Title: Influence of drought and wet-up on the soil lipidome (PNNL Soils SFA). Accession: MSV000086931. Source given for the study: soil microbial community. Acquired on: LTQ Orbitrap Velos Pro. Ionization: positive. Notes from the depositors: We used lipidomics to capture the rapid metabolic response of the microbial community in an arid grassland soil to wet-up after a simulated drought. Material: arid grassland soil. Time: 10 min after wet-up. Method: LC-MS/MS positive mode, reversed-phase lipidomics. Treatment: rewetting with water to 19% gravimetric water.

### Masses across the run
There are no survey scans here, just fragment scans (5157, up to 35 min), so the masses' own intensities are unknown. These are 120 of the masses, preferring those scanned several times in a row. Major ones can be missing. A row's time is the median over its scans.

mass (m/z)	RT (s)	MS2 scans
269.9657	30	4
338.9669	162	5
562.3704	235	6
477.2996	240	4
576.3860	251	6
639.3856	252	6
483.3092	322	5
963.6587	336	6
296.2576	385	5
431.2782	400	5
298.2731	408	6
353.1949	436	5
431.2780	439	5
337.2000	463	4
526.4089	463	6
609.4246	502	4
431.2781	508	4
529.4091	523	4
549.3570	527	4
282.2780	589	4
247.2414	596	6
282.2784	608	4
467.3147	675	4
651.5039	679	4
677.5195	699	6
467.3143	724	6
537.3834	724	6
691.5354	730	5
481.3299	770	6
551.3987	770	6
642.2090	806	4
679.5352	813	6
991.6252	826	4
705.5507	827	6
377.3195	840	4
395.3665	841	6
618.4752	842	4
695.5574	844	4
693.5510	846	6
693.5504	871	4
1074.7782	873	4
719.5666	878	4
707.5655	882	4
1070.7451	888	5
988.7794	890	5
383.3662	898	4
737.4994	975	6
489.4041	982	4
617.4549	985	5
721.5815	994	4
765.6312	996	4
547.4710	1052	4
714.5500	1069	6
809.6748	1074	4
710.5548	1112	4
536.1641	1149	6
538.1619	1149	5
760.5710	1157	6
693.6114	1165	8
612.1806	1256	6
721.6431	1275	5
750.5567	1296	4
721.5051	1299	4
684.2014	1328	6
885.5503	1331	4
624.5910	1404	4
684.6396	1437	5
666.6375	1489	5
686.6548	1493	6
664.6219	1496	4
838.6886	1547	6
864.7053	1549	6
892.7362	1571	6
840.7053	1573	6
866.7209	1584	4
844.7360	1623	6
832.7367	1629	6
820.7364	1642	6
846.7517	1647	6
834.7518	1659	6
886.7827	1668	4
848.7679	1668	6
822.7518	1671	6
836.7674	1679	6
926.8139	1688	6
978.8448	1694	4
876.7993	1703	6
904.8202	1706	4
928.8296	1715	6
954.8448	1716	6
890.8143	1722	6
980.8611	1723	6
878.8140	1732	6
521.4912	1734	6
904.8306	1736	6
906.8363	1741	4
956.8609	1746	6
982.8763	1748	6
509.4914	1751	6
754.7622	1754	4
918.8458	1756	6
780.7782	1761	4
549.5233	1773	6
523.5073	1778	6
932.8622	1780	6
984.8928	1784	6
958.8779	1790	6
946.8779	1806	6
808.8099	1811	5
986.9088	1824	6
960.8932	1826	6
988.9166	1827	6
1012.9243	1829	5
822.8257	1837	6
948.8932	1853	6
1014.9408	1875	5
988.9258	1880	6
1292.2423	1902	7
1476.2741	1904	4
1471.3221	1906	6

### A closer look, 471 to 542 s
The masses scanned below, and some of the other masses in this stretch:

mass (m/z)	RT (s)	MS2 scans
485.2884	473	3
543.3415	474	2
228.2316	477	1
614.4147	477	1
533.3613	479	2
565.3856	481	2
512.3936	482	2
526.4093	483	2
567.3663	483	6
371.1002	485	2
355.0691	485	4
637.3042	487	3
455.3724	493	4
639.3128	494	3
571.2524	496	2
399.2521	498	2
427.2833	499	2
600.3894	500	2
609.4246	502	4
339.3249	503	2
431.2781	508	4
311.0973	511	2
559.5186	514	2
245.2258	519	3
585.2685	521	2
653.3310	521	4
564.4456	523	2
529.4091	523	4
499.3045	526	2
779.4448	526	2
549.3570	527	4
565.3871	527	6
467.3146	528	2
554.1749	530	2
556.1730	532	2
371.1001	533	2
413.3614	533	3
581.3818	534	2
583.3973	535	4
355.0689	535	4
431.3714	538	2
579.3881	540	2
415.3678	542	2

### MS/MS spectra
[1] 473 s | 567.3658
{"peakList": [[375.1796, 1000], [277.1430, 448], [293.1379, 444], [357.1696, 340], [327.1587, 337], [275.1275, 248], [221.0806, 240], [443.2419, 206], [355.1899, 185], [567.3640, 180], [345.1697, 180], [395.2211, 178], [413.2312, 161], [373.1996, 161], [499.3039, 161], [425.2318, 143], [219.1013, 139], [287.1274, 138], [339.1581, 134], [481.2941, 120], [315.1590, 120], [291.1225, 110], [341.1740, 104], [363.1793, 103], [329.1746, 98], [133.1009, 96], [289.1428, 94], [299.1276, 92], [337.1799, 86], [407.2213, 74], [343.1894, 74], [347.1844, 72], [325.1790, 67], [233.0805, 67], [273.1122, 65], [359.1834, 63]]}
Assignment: Ion C35H51O6+, likely [M+H]+ of C35H50O6; structure open.
Peak formulas, by exact mass:
- 567.3640 C35H51O6+ precursor
- 499.3039 C30H43O6+ (C5H8 lost)
- 481.2941 C30H41O5+ (C5H10O lost)
- 443.2419 C26H35O6+
- 425.2318 C26H33O5+
- 413.2312 C25H33O5+
- 407.2213 C26H31O4+
- 395.2211 C25H31O4+
- 375.1796 C21H27O6+
- 373.1996 C22H29O5+
- 363.1793 C20H27O6+
- 359.1834 C21H27O5+
- 357.1696 C21H25O5+
- 355.1899 C22H27O4+
- 347.1844 C20H27O5+
- 345.1697 C20H25O5+
- 343.1894 C21H27O4+
- 341.1740 C21H25O4+
- 339.1581 C21H23O4+
- 337.1799 C22H25O3+
- 329.1746 C20H25O4+
- 327.1587 C20H23O4+
- 325.1790 C21H25O3+
- 315.1590 C19H23O4+
- 299.1276 C18H19O4+
- 293.1379 C16H21O5+
- 291.1225 C16H19O5+
- 289.1428 C17H21O4+
- 287.1274 C17H19O4+
- 277.1430 C16H21O4+
- 275.1275 C16H19O4+
- 273.1122 C16H17O4+
- 233.0805 C13H13O4+
- 221.0806 C12H13O4+
- 219.1013 C13H15O3+
- 133.1009 C10H13+

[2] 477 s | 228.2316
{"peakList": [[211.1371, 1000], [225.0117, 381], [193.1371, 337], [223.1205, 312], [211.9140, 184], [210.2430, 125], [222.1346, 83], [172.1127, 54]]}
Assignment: Best ion formula, uncertain: C14H30NO+. This scan alone may not settle the call. Much of the strong signal is not assigned to this ion.

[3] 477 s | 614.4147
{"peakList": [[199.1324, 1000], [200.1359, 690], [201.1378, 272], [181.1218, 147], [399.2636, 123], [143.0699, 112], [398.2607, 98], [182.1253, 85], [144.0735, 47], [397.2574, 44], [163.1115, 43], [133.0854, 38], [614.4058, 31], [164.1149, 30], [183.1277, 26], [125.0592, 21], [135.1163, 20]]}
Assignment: Best ion formula, uncertain: C33H58NO9+. The selected precursor is its M+2 isotope peak.

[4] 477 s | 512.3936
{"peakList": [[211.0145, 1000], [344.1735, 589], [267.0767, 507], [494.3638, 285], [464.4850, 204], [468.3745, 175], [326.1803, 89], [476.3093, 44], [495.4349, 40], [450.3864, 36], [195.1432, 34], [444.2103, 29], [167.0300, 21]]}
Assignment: Best ion formula, uncertain: C29H54NO6+. This scan alone may not settle the call. Much of the strong signal is not assigned to this ion.

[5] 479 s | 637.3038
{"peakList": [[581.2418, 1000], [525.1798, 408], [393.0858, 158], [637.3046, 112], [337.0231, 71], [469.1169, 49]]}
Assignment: Precursor loses C4H8 to 581.2418. Tentative formulas, best first: C27H50NaO15+ 0.35. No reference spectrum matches.

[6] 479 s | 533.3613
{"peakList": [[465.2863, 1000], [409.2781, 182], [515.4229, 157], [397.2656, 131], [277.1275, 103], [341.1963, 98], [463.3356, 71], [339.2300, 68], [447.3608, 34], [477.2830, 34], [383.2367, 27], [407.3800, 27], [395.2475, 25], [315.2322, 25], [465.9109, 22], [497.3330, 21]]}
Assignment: Best ion formula, uncertain: C35H49O4+. This ion alone may not settle the call. Much of the strong signal is not assigned to this ion.

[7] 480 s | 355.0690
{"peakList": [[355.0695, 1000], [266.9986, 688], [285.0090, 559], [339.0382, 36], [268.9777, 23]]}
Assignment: Likely siloxane background ion.

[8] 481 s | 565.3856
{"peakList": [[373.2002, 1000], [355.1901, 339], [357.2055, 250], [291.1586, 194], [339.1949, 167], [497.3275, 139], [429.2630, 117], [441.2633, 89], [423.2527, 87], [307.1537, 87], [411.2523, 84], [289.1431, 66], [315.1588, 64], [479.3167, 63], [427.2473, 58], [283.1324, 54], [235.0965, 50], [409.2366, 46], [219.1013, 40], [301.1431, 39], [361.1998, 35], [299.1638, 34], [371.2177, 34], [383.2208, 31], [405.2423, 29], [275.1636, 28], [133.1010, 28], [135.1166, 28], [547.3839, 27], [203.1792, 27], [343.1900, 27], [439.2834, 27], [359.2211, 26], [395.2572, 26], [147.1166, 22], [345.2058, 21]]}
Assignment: Best ion formula, uncertain: C36H53O5+.
Peak formulas, by exact mass:
- 497.3275 C31H45O5+ (C5H8 lost)
- 479.3167 C31H43O4+ (C5H10O lost)
- 441.2633 C27H37O5+
- 429.2630 C26H37O5+
- 427.2473 C26H35O5+
- 423.2527 C27H35O4+
- 411.2523 C26H35O4+
- 409.2366 C26H33O4+
- 373.2002 C22H29O5+
- 357.2055 C22H29O4+
- 355.1901 C22H27O4+
- 339.1949 C22H27O3+
- 315.1588 C19H23O4+
- 307.1537 C17H23O5+
- 291.1586 C17H23O4+
- 289.1431 C17H21O4+
- 283.1324 C18H19O3+
- 235.0965 C13H15O4+

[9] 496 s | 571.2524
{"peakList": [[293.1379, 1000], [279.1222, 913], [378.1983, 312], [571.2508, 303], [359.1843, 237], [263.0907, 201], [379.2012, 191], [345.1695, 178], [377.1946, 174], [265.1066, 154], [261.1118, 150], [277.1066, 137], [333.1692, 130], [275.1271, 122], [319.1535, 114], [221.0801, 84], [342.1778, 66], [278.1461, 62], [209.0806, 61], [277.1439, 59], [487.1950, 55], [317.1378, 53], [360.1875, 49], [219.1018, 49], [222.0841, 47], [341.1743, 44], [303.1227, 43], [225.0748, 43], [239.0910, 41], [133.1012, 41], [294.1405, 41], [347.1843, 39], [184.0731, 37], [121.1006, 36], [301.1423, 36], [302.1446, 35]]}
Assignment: Ion C31H39O10+, likely [M+H]+ of C31H38O10; structure open.
Peak formulas, by exact mass:
- 571.2508 C31H39O10+ precursor
- 487.1950 C26H31O9+ (C5H8O lost)
- 378.1983 C28H26O+•
- 377.1946 C21H29O6+
- 359.1843 C21H27O5+
- 345.1695 C20H25O5+
- 341.1743 C21H25O4+
- 333.1692 C19H25O5+
- 319.1535 C18H23O5+
- 317.1378 C18H21O5+
- 303.1227 C17H19O5+
- 293.1379 C16H21O5+
- 279.1222 C15H19O5+
- 277.1439 C16H21O4+
- 277.1066 C15H17O5+
- 275.1271 C16H19O4+
- 265.1066 C14H17O5+
- 263.0907 C14H15O5+
- 261.1118 C15H17O4+
- 239.0910 C12H15O5+
- 225.0748 C11H13O5+
- 221.0801 C12H13O4+
- 219.1018 C13H15O3+
- 209.0806 C11H13O4+
- 133.1012 C10H13+
Structure candidates for C31H38O10 [M+H]+, most likely first:
- COc1c(C=O)c(OC)c2c(c1C=O)OC(c1c(OC)c(C=O)c(OC)c(C=O)c1OC)C(C(C)C)C2CC(C)C (0.14)
- not listed (0.86)

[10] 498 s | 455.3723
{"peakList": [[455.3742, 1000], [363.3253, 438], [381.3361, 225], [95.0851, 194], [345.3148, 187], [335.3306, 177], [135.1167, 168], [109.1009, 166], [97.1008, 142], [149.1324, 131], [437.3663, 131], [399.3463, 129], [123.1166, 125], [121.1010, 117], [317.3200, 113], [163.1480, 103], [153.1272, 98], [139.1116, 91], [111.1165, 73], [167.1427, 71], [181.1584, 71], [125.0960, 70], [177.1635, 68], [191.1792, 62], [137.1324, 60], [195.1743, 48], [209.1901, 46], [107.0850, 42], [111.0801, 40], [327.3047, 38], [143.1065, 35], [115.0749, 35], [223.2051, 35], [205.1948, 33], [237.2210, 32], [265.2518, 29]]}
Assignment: Best ion formula, uncertain: C27H51O5+.
Peak formulas, by exact mass:
- 455.3742 C27H51O5+ precursor
- 399.3463 C24H47O4+ (C3H4O lost)
- 381.3361 C24H45O3+ (C3H6O2 lost)
- 363.3253 C24H43O2+ (C3H8O3 lost)
- 345.3148 C24H41O+
- 335.3306 C23H43O+
- 327.3047 C24H39+
- 317.3200 C23H41+
- 265.2518 C18H33O+
- 237.2210 C16H29O+
- 223.2051 C15H27O+
- 209.1901 C14H25O+
- 205.1948 C15H25+
- 195.1743 C13H23O+
- 191.1792 C14H23+
- 181.1584 C12H21O+
- 177.1635 C13H21+
- 167.1427 C11H19O+
- 163.1480 C12H19+
- 153.1272 C10H17O+
- 149.1324 C11H17+
- 143.1065 C8H15O2+
- 139.1116 C9H15O+
- 137.1324 C10H17+
- 135.1167 C10H15+
- 125.0960 C8H13O+
- 123.1166 C9H15+
- 121.1010 C9H13+
- 115.0749 C6H11O2+
- 111.1165 C8H15+
- 111.0801 C7H11O+
- 109.1009 C8H13+
- 107.0850 C8H11+
- 97.1008 C7H13+
- 95.0851 C7H11+

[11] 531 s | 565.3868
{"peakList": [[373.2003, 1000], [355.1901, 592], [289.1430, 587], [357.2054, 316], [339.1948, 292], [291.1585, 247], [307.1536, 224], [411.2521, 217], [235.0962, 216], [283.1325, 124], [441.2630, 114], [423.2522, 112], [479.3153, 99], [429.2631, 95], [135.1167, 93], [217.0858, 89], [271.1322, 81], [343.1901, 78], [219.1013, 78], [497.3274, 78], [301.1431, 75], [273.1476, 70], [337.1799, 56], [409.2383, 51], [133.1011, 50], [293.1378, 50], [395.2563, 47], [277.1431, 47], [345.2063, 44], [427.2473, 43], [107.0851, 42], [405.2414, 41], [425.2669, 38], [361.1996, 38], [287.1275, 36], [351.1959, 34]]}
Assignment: Best ion formula, uncertain: C36H53O5+.
Peak formulas, by exact mass:
- 497.3274 C31H45O5+ (C5H8 lost)
- 479.3153 C31H43O4+ (C5H10O lost)
- 441.2630 C27H37O5+
- 429.2631 C26H37O5+
- 427.2473 C26H35O5+
- 423.2522 C27H35O4+
- 411.2521 C26H35O4+
- 409.2383 C26H33O4+
- 405.2414 C27H33O3+
- 395.2563 C26H35O3+
- 373.2003 C22H29O5+
- 357.2054 C22H29O4+
- 355.1901 C22H27O4+
- 345.2063 C21H29O4+
- 343.1901 C21H27O4+
- 339.1948 C22H27O3+
- 337.1799 C22H25O3+
- 307.1536 C17H23O5+
- 301.1431 C18H21O4+
- 293.1378 C16H21O5+
- 291.1585 C17H23O4+
- 289.1430 C17H21O4+
- 283.1325 C18H19O3+
- 277.1431 C16H21O4+
- 273.1476 C17H21O3+
- 271.1322 C17H19O3+
- 235.0962 C13H15O4+
- 219.1013 C13H15O3+
- 217.0858 C13H13O3+
- 135.1167 C10H15+
- 133.1011 C10H13+
- 107.0851 C8H11+

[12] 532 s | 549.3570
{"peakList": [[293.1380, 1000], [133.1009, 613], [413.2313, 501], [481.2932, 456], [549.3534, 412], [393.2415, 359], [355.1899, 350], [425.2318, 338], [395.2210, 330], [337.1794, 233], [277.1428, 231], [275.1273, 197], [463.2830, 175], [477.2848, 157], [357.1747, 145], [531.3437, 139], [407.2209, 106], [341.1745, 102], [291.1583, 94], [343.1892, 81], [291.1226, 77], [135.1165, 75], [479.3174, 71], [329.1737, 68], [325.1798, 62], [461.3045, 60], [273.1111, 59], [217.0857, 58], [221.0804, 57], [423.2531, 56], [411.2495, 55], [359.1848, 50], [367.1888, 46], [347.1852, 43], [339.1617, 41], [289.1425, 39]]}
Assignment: Best ion formula, uncertain: C36H45N4O+. This scan alone may not settle the call.
Peak formulas, by exact mass:
- 549.3534 C36H45N4O+ precursor
- 481.2932 C31H37N4O+ (C5H8 lost)
- 463.2830 C31H35N4+ (C5H10O lost)
- 425.2318 C27H29N4O+
- 423.2531 C28H31N4+
- 413.2313 C26H29N4O+
- 407.2209 C27H27N4+
- 395.2210 C26H27N4+
- 359.1848 C22H23N4O+
- 355.1899 C23H23N4+
- 347.1852 C21H23N4O+
- 343.1892 C22H23N4+
- 341.1745 C22H21N4+
- 329.1737 C21H21N4+
- 293.1380 C17H17N4O+
- 291.1583 C18H19N4+
- 291.1226 C17H15N4O+
- 277.1428 C17H17N4+
- 275.1273 C17H15N4+
- 135.1165 C10H15+
- 133.1009 C10H13+

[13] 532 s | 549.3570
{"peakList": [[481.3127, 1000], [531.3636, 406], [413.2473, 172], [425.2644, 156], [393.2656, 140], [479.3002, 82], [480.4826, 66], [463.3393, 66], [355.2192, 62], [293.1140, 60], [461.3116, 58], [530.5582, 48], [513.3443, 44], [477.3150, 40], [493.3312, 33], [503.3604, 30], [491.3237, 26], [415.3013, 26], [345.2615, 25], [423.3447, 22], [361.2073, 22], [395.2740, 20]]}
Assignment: Best ion formula, uncertain: C36H45N4O+. This scan alone may not settle the call.

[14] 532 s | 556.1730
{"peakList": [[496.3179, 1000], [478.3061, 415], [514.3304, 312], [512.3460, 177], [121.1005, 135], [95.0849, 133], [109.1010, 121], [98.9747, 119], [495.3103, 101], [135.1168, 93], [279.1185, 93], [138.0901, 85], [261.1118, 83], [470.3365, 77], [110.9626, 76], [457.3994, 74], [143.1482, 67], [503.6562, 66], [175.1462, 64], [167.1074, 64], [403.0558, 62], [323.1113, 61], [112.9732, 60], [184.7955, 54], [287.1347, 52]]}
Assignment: Fragments with one fitting formula: 135.1168 C10H15+, 121.1005 C9H13+, 109.1010 C8H13+, 95.0849 C7H11+. Formula: undetermined. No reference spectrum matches.

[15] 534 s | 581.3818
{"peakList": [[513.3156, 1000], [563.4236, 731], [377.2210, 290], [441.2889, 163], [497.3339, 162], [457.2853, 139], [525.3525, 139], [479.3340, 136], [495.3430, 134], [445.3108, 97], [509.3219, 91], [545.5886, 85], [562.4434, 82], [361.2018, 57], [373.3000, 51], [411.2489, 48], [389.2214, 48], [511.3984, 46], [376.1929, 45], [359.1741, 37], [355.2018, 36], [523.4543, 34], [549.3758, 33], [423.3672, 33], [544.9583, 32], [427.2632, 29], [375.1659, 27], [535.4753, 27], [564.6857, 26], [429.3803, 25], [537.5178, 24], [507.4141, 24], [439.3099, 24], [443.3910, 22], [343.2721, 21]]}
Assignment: Best ion formula, uncertain: C36H53O6+. This scan alone may not settle the call. Much of the strong signal is not assigned to this ion.

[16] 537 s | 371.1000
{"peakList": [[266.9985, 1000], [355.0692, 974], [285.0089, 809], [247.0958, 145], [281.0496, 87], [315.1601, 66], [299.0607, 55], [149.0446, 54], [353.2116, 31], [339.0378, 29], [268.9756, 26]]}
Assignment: Likely siloxane background ion.

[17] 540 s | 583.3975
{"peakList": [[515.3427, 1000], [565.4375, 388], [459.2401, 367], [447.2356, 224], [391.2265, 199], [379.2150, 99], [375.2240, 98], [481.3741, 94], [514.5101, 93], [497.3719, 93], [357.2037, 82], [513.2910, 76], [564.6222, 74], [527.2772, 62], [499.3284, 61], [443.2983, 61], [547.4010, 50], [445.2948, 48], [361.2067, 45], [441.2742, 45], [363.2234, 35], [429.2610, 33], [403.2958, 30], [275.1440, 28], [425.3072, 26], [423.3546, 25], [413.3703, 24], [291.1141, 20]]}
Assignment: Composition C36H55O6+; not identified further. This scan alone may not settle the call. Much of the strong signal is not assigned to this ion.

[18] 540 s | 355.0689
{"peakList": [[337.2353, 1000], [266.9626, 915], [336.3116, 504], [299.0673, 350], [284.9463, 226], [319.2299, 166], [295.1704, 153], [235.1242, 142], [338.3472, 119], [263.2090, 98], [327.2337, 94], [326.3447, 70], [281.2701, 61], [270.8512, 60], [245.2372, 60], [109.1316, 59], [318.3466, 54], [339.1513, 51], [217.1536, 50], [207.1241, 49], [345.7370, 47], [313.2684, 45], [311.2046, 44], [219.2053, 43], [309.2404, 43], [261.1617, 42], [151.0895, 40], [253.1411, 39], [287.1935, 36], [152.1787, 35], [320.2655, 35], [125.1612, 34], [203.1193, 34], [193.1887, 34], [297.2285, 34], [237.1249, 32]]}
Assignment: Likely siloxane background ion. This scan alone may not settle the call.

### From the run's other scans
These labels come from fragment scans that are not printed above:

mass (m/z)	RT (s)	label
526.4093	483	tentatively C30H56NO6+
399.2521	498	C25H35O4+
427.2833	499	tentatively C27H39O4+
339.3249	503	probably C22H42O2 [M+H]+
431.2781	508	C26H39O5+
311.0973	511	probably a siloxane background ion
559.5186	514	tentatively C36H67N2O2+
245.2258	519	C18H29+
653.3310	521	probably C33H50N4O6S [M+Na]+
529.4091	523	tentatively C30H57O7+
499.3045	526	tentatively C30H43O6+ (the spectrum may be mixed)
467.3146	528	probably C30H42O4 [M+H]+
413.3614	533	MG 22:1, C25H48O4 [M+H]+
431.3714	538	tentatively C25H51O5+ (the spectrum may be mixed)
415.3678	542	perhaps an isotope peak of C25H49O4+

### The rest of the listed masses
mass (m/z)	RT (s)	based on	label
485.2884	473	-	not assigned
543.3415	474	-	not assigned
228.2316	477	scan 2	tentatively C14H30NO+ (the spectrum may be mixed)
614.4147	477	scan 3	perhaps an isotope peak of C33H58NO9+
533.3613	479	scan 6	tentatively C35H49O4+ (the spectrum may be mixed)
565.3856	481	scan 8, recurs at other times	tentatively C36H53O5+ (perhaps background, or a peak's tail)
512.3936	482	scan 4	tentatively C29H54NO6+ (the spectrum may be mixed)
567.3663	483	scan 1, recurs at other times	probably C35H50O6 [M+H]+ (perhaps background, or a peak's tail)
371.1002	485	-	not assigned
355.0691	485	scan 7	probably a siloxane background ion
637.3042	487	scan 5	not assigned
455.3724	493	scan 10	tentatively C27H51O5+
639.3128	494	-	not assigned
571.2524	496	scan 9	probably C31H38O10 [M+H]+
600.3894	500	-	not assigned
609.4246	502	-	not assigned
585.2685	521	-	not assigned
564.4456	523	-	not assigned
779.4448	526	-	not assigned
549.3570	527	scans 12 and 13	tentatively C36H45N4O+
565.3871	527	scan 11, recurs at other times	tentatively C36H53O5+ (perhaps background, or a peak's tail)
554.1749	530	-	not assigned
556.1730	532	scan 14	not assigned
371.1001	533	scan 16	probably a siloxane background ion
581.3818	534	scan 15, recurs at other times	tentatively C36H53O6+ (the spectrum may be mixed) (perhaps background, or a peak's tail)
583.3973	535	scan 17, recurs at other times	probably C36H55O6+ (the spectrum may be mixed) (perhaps background, or a peak's tail)
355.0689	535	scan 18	probably a siloxane background ion
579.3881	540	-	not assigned